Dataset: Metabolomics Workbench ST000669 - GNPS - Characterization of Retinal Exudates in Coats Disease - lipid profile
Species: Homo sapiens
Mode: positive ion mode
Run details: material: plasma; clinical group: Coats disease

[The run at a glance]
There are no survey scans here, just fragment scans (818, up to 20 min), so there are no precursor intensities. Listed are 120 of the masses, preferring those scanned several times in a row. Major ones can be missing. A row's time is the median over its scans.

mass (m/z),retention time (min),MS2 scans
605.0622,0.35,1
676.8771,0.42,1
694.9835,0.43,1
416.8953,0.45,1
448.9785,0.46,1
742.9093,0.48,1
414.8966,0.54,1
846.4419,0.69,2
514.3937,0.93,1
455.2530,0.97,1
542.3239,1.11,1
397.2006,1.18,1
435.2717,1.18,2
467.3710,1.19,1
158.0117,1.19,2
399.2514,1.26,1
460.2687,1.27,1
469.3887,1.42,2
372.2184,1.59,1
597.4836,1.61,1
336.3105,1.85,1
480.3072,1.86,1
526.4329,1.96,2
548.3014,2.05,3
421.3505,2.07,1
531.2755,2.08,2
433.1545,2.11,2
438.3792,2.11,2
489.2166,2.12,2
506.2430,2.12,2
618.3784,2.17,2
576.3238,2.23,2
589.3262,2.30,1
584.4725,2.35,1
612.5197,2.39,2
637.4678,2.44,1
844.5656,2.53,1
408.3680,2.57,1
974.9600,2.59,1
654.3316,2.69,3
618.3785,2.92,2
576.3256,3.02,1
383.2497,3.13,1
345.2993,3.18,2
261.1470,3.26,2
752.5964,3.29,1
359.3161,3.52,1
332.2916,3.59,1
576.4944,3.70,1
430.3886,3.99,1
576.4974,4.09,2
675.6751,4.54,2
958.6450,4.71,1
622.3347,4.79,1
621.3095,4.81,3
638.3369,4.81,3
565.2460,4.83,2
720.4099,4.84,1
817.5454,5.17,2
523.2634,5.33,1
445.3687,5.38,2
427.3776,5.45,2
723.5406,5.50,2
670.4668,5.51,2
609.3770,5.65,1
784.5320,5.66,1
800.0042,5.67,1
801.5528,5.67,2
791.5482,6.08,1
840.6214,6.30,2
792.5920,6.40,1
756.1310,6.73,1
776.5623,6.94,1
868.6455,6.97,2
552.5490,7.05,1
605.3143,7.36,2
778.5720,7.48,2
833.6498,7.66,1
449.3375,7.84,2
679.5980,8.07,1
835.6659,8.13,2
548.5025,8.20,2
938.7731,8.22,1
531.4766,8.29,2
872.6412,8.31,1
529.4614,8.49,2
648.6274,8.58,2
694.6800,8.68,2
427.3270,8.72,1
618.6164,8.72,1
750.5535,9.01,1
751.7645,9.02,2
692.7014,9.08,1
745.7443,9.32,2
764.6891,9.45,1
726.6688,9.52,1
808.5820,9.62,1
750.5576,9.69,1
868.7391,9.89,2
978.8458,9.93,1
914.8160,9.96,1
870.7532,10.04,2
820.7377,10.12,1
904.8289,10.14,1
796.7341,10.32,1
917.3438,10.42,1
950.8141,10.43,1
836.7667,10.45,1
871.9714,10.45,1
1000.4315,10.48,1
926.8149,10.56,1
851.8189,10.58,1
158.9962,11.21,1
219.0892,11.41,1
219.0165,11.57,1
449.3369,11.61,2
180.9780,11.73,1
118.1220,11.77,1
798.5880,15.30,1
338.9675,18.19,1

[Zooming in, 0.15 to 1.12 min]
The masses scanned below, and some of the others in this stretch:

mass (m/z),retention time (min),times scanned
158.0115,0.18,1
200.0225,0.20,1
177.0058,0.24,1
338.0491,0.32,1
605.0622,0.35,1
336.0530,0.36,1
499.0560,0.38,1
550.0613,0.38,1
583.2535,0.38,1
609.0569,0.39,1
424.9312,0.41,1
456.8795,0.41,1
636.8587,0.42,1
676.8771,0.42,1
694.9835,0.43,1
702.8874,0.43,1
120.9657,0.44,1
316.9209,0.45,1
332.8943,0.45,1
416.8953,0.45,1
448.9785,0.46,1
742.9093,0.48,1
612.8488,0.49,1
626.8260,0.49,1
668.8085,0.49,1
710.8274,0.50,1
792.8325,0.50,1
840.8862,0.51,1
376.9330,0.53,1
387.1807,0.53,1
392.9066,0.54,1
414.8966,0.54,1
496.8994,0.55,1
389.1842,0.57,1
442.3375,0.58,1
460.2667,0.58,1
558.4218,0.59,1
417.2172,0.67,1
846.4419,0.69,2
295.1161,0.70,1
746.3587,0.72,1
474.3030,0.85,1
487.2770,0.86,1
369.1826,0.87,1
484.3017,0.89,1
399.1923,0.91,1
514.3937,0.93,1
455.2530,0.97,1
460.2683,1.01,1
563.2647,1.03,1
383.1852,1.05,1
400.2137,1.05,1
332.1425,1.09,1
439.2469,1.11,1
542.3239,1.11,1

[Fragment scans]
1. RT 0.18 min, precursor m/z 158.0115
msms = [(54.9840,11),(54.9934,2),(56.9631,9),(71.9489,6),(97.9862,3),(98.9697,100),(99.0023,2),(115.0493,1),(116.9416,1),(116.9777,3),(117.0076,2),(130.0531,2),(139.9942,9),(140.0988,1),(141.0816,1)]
Reads as inorganic or metal-containing ion. Confidence 0.80.

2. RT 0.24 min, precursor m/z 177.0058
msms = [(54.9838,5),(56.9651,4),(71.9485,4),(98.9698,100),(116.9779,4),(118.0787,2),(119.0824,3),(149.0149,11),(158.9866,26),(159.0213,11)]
Reads as inorganic or metal-containing ion. Confidence 0.80.

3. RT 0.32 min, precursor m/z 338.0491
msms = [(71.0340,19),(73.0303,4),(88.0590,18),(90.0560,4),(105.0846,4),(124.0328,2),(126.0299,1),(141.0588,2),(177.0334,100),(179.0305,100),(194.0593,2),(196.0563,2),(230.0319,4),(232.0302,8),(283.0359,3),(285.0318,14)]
No confident formula. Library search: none.

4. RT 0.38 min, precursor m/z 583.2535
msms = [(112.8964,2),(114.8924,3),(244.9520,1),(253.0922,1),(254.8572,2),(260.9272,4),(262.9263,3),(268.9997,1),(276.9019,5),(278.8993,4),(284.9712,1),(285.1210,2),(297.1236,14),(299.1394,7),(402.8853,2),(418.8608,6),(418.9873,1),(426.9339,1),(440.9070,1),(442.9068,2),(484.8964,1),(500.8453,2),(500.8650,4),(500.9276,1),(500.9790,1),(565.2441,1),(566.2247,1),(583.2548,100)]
Losses from the precursor: NH3 to 566.2247. Tentative composition C33H35N4O6+.

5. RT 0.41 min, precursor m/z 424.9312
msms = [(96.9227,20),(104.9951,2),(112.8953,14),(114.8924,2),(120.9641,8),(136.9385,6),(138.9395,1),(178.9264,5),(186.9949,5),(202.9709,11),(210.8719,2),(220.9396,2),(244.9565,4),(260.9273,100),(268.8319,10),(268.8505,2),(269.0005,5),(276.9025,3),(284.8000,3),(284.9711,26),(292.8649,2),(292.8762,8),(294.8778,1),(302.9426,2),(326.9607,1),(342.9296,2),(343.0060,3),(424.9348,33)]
Reads as inorganic or metal-containing ion. Confidence 0.80.

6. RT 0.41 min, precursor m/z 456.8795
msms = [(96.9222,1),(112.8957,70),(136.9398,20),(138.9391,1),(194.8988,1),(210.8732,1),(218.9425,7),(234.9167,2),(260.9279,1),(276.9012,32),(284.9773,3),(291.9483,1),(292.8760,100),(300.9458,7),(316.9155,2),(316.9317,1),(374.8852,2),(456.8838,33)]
Reads as inorganic or metal-containing ion. Confidence 0.80.

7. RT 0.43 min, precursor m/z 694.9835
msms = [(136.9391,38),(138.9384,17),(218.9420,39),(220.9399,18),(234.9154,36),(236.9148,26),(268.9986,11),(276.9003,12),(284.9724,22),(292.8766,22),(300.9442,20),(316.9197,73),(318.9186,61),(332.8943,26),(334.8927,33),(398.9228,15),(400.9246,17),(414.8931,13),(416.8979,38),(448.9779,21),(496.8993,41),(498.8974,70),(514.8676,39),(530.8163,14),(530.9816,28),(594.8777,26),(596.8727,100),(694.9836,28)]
Reads as inorganic or metal-containing ion. Confidence 0.80.

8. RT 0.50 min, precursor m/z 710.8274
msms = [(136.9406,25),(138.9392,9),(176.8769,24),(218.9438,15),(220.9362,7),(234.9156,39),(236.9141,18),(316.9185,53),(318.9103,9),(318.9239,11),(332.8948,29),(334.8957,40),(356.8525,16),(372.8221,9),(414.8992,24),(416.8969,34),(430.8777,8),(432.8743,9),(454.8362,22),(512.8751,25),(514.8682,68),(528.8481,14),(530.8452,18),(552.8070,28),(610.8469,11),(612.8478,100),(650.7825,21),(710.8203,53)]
Probably not a sample metabolite as such: salt cluster ion, C9H13O20PNa7K2+. Confidence 0.53.

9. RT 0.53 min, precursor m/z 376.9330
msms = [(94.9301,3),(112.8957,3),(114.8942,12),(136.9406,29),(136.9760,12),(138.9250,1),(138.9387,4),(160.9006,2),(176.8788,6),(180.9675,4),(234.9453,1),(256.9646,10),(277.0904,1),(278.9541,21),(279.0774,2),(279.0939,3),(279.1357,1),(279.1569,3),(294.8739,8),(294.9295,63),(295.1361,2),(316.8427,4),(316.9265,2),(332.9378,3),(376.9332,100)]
Reads as inorganic or metal-containing ion. Confidence 0.80.

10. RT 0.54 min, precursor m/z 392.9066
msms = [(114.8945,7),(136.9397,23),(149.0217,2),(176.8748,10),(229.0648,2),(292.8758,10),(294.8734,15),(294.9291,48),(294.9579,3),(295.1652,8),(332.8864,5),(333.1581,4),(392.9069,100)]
Reads as inorganic or metal-containing ion. Confidence 0.80.

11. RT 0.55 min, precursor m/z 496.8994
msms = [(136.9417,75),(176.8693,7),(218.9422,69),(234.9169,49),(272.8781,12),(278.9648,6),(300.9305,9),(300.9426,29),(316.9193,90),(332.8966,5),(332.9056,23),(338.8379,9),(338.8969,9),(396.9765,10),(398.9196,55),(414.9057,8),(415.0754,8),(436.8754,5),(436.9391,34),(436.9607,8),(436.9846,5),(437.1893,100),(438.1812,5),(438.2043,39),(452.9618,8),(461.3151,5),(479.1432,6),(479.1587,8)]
Reads as inorganic or metal-containing ion. Confidence 0.80.

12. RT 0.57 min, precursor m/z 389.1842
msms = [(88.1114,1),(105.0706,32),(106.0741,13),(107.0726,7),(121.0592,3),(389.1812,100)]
Small ions: 105.0706 C8H9+. Tentative formulas, best first: C24H25N2O3+ 0.13. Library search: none.

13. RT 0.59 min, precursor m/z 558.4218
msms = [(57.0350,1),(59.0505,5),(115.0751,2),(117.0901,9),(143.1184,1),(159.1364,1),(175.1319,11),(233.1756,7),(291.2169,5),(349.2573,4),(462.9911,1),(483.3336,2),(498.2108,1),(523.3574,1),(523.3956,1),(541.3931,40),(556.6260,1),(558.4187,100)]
Losses from the precursor: NH3 to 541.3931. Tentatively PPG (9), CC(O)COC(C)COC(C)COC(C)COC(C)COC(C)COC(C)COC(C)COC(C)CO (C27H56O10, [M+NH4]+). Confidence 0.67.
Possible structures for C27H56O10 [M+NH4]+ (probability):
  PPG (9), CC(O)COC(C)COC(C)COC(C)COC(C)COC(C)COC(C)COC(C)COC(C)CO (0.67)
  something else (0.33)

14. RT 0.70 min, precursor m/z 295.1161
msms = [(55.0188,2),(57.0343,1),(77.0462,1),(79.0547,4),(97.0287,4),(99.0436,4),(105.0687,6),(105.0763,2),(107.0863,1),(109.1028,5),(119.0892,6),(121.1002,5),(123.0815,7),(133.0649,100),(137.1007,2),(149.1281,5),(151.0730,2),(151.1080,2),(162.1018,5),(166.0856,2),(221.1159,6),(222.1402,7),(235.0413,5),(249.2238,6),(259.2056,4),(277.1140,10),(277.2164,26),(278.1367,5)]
Losses from the precursor: C6H10O5 to 133.0649. Small ions: 123.0815 C8H11O+. No confident formula. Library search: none.

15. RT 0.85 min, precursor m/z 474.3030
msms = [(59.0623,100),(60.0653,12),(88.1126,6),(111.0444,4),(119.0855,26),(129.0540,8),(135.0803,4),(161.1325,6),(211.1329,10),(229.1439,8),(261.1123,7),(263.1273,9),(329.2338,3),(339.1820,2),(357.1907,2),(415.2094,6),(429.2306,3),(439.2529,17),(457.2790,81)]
Losses from the precursor: NH3 to 457.2790. Small ions: 161.1325 C12H17+, 119.0855 C9H11+, 88.1126 C5H14N+. No confident formula. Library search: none.

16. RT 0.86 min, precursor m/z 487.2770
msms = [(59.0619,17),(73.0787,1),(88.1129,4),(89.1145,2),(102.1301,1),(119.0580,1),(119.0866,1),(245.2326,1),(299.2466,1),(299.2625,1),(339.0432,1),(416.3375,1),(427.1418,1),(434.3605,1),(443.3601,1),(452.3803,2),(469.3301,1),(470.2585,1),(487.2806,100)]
Small ions: 119.0866 C9H11+, 88.1129 C5H14N+. No confident formula. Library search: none.

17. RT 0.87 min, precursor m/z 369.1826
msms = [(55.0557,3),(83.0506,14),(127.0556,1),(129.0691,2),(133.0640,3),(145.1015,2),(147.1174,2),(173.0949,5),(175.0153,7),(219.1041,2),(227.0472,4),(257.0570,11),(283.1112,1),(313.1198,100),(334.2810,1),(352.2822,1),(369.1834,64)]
Losses from the precursor: C4H8 to 313.1198. Tentative composition C21H25N2O4+. Confidence 0.73.

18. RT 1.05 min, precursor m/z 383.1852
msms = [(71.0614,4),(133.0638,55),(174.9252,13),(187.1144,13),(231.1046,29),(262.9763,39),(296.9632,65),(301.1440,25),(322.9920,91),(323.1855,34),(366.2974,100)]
Tentative composition C23H27O5+. Another ion of the same compound would help confirm this.

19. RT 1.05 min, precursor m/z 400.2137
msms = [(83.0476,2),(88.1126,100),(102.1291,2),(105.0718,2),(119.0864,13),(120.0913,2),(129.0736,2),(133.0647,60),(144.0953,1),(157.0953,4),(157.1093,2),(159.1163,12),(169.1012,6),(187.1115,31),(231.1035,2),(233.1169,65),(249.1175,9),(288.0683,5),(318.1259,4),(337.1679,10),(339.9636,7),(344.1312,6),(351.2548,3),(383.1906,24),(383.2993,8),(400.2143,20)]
Tentative composition C23H30NO5+. Confidence 0.72.

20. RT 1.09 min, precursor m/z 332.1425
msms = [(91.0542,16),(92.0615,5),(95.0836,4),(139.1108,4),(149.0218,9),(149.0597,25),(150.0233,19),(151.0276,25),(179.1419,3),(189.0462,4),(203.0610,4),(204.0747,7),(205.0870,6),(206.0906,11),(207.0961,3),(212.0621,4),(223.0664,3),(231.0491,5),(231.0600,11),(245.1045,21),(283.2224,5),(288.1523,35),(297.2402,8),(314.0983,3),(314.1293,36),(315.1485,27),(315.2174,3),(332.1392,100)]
Losses from the precursor: CO2 to 288.1523. Likely formula C17H18FN3O3 ([M+H]+, ion C17H19FN3O3+). Confidence 0.89. Likely class: Quinolines and derivatives.

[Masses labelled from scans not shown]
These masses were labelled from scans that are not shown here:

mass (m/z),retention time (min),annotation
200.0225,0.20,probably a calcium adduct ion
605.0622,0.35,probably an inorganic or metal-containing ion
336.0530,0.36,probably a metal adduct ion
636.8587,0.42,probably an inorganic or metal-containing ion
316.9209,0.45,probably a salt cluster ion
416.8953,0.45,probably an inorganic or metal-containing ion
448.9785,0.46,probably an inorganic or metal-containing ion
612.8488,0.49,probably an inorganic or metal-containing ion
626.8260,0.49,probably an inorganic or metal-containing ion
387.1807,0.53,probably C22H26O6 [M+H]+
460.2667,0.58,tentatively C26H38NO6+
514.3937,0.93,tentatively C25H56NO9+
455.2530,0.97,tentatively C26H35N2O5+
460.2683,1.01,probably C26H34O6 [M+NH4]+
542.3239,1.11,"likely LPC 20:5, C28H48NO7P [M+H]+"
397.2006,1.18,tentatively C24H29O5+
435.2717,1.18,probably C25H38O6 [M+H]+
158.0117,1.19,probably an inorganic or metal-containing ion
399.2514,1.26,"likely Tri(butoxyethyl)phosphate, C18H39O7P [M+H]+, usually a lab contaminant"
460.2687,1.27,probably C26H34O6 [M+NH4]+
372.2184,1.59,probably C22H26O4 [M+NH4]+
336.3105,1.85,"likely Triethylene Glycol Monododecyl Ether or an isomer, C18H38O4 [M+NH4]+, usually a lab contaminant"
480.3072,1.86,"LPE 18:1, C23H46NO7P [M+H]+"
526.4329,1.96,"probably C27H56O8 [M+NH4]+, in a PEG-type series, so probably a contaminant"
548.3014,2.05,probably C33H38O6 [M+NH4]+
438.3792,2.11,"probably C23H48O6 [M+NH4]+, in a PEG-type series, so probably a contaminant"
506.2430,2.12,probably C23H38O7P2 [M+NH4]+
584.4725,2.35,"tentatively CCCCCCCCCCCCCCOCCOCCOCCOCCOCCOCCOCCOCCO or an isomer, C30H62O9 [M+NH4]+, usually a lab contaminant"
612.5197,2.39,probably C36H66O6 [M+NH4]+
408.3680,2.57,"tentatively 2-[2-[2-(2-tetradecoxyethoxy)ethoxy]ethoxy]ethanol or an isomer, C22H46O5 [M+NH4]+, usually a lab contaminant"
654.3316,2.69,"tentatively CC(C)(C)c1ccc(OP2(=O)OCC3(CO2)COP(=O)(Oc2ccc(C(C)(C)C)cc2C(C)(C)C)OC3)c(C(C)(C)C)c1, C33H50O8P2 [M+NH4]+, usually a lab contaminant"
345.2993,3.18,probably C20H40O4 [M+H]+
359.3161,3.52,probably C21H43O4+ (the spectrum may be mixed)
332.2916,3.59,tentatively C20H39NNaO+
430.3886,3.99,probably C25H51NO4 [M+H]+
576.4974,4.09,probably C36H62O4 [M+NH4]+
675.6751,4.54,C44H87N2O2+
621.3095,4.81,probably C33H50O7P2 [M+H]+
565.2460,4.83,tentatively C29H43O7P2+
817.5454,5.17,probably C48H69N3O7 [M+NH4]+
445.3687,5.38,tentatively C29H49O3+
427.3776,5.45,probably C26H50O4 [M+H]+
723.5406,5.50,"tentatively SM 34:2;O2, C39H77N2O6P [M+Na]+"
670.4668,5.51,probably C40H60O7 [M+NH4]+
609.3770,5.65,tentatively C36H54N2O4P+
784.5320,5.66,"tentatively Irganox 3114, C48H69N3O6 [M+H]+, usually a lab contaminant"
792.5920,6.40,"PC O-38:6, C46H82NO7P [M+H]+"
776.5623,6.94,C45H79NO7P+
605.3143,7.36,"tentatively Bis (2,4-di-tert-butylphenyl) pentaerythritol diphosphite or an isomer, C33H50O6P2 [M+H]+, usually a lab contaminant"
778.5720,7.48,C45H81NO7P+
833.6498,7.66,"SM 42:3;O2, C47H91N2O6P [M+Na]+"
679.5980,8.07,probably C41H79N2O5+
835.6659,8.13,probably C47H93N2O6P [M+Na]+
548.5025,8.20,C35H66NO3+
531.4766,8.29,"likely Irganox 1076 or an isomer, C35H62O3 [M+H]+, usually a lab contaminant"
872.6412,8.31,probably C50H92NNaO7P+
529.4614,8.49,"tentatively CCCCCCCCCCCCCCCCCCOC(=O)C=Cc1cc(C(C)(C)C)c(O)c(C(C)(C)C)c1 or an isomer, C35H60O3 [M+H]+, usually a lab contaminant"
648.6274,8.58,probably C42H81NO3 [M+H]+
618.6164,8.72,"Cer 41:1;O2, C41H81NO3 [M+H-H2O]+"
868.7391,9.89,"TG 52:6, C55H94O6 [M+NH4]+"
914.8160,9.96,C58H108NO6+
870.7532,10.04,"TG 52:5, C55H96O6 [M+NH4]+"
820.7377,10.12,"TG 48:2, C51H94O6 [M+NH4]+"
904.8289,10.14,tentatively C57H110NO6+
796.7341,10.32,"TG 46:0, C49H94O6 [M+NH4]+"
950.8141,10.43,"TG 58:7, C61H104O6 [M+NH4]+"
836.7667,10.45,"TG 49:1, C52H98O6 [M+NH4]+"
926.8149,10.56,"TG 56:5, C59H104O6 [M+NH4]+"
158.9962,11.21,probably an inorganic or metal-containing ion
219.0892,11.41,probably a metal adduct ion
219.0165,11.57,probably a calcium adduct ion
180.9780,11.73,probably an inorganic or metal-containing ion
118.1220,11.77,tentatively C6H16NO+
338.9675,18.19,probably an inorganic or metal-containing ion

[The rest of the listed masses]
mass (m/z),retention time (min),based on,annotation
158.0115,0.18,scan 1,probably an inorganic or metal-containing ion
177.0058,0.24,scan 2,probably an inorganic or metal-containing ion
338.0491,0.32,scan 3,unknown
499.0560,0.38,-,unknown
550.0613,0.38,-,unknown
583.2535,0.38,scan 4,tentatively C33H35N4O6+
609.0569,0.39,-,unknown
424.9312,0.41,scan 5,probably an inorganic or metal-containing ion
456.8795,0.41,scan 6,probably an inorganic or metal-containing ion
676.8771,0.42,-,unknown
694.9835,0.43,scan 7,probably an inorganic or metal-containing ion
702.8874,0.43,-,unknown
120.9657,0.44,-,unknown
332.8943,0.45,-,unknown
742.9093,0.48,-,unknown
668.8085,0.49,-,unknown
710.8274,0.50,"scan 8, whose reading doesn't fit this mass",unknown
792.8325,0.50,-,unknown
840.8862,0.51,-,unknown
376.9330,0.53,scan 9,probably an inorganic or metal-containing ion
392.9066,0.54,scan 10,probably an inorganic or metal-containing ion
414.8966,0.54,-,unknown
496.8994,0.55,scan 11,probably an inorganic or metal-containing ion
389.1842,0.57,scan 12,unknown
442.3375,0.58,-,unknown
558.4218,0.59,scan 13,"tentatively PPG (9), C27H56O10 [M+NH4]+, usually a lab contaminant"
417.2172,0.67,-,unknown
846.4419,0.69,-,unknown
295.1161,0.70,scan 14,unknown
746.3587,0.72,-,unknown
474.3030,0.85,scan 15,unknown
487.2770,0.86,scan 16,unknown
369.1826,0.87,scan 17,tentatively C21H25N2O4+
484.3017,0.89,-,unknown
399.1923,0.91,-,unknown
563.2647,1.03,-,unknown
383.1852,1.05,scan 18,tentatively C23H27O5+
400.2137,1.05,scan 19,tentatively C23H30NO5+
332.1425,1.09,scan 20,probably C17H18FN3O3 [M+H]+
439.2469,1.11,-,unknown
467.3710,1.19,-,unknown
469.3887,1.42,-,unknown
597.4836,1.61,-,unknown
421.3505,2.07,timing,"probably [M+H]+ of the molecule that gives 438.3792 (C23H48O6), in a PEG-type series, so probably a contaminant"
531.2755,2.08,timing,probably [M+H]+ of the molecule that gives 548.3014 (C33H38O6)
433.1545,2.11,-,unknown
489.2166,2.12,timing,probably [M+H]+ of the molecule that gives 506.2430 (C23H38O7P2)
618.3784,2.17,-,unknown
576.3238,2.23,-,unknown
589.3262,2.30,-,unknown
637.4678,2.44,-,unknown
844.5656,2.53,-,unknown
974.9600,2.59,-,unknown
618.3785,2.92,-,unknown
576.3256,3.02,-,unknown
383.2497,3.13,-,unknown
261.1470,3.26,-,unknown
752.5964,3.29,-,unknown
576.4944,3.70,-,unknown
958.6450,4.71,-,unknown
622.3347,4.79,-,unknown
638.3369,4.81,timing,probably [M+NH4]+ of the molecule that gives 621.3095 (C33H50O7P2)
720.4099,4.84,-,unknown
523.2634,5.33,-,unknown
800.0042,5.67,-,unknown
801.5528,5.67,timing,"probably [M+NH4]+ of the molecule that gives 784.5320 (tentatively Irganox 3114), usually a lab contaminant"
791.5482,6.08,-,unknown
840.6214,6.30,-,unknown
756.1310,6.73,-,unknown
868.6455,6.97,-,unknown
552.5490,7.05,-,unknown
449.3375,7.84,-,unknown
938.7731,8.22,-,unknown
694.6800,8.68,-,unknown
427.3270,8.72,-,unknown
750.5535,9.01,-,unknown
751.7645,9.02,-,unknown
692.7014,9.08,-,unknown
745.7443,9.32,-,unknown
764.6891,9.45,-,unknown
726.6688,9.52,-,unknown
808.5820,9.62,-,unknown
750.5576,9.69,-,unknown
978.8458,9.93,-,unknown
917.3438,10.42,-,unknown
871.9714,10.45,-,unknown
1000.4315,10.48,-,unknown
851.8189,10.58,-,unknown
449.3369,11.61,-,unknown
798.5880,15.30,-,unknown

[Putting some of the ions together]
- At 2.05 min, 2 masses probably come from one molecule, C33H38O6: 548.3014 [M+NH4]+ and 531.2755 [M+H]+.
- At 2.11 min, 2 masses probably come from one molecule, C23H48O6, in a PEG-type series, so probably a contaminant: 438.3792 [M+NH4]+ and 421.3505 [M+H]+.
- At 2.12 min, 2 masses probably come from one molecule, C23H38O7P2: 506.2430 [M+NH4]+ and 489.2166 [M+H]+.
- At 4.81 min, 2 masses probably come from one molecule, C33H50O7P2: 621.3095 [M+H]+ and 638.3369 [M+NH4]+.
- At 5.66 min, 2 masses probably come from one molecule, tentatively Irganox 3114 (C48H69N3O6), usually a lab contaminant: 784.5320 [M+H]+ and 801.5528 [M+NH4]+.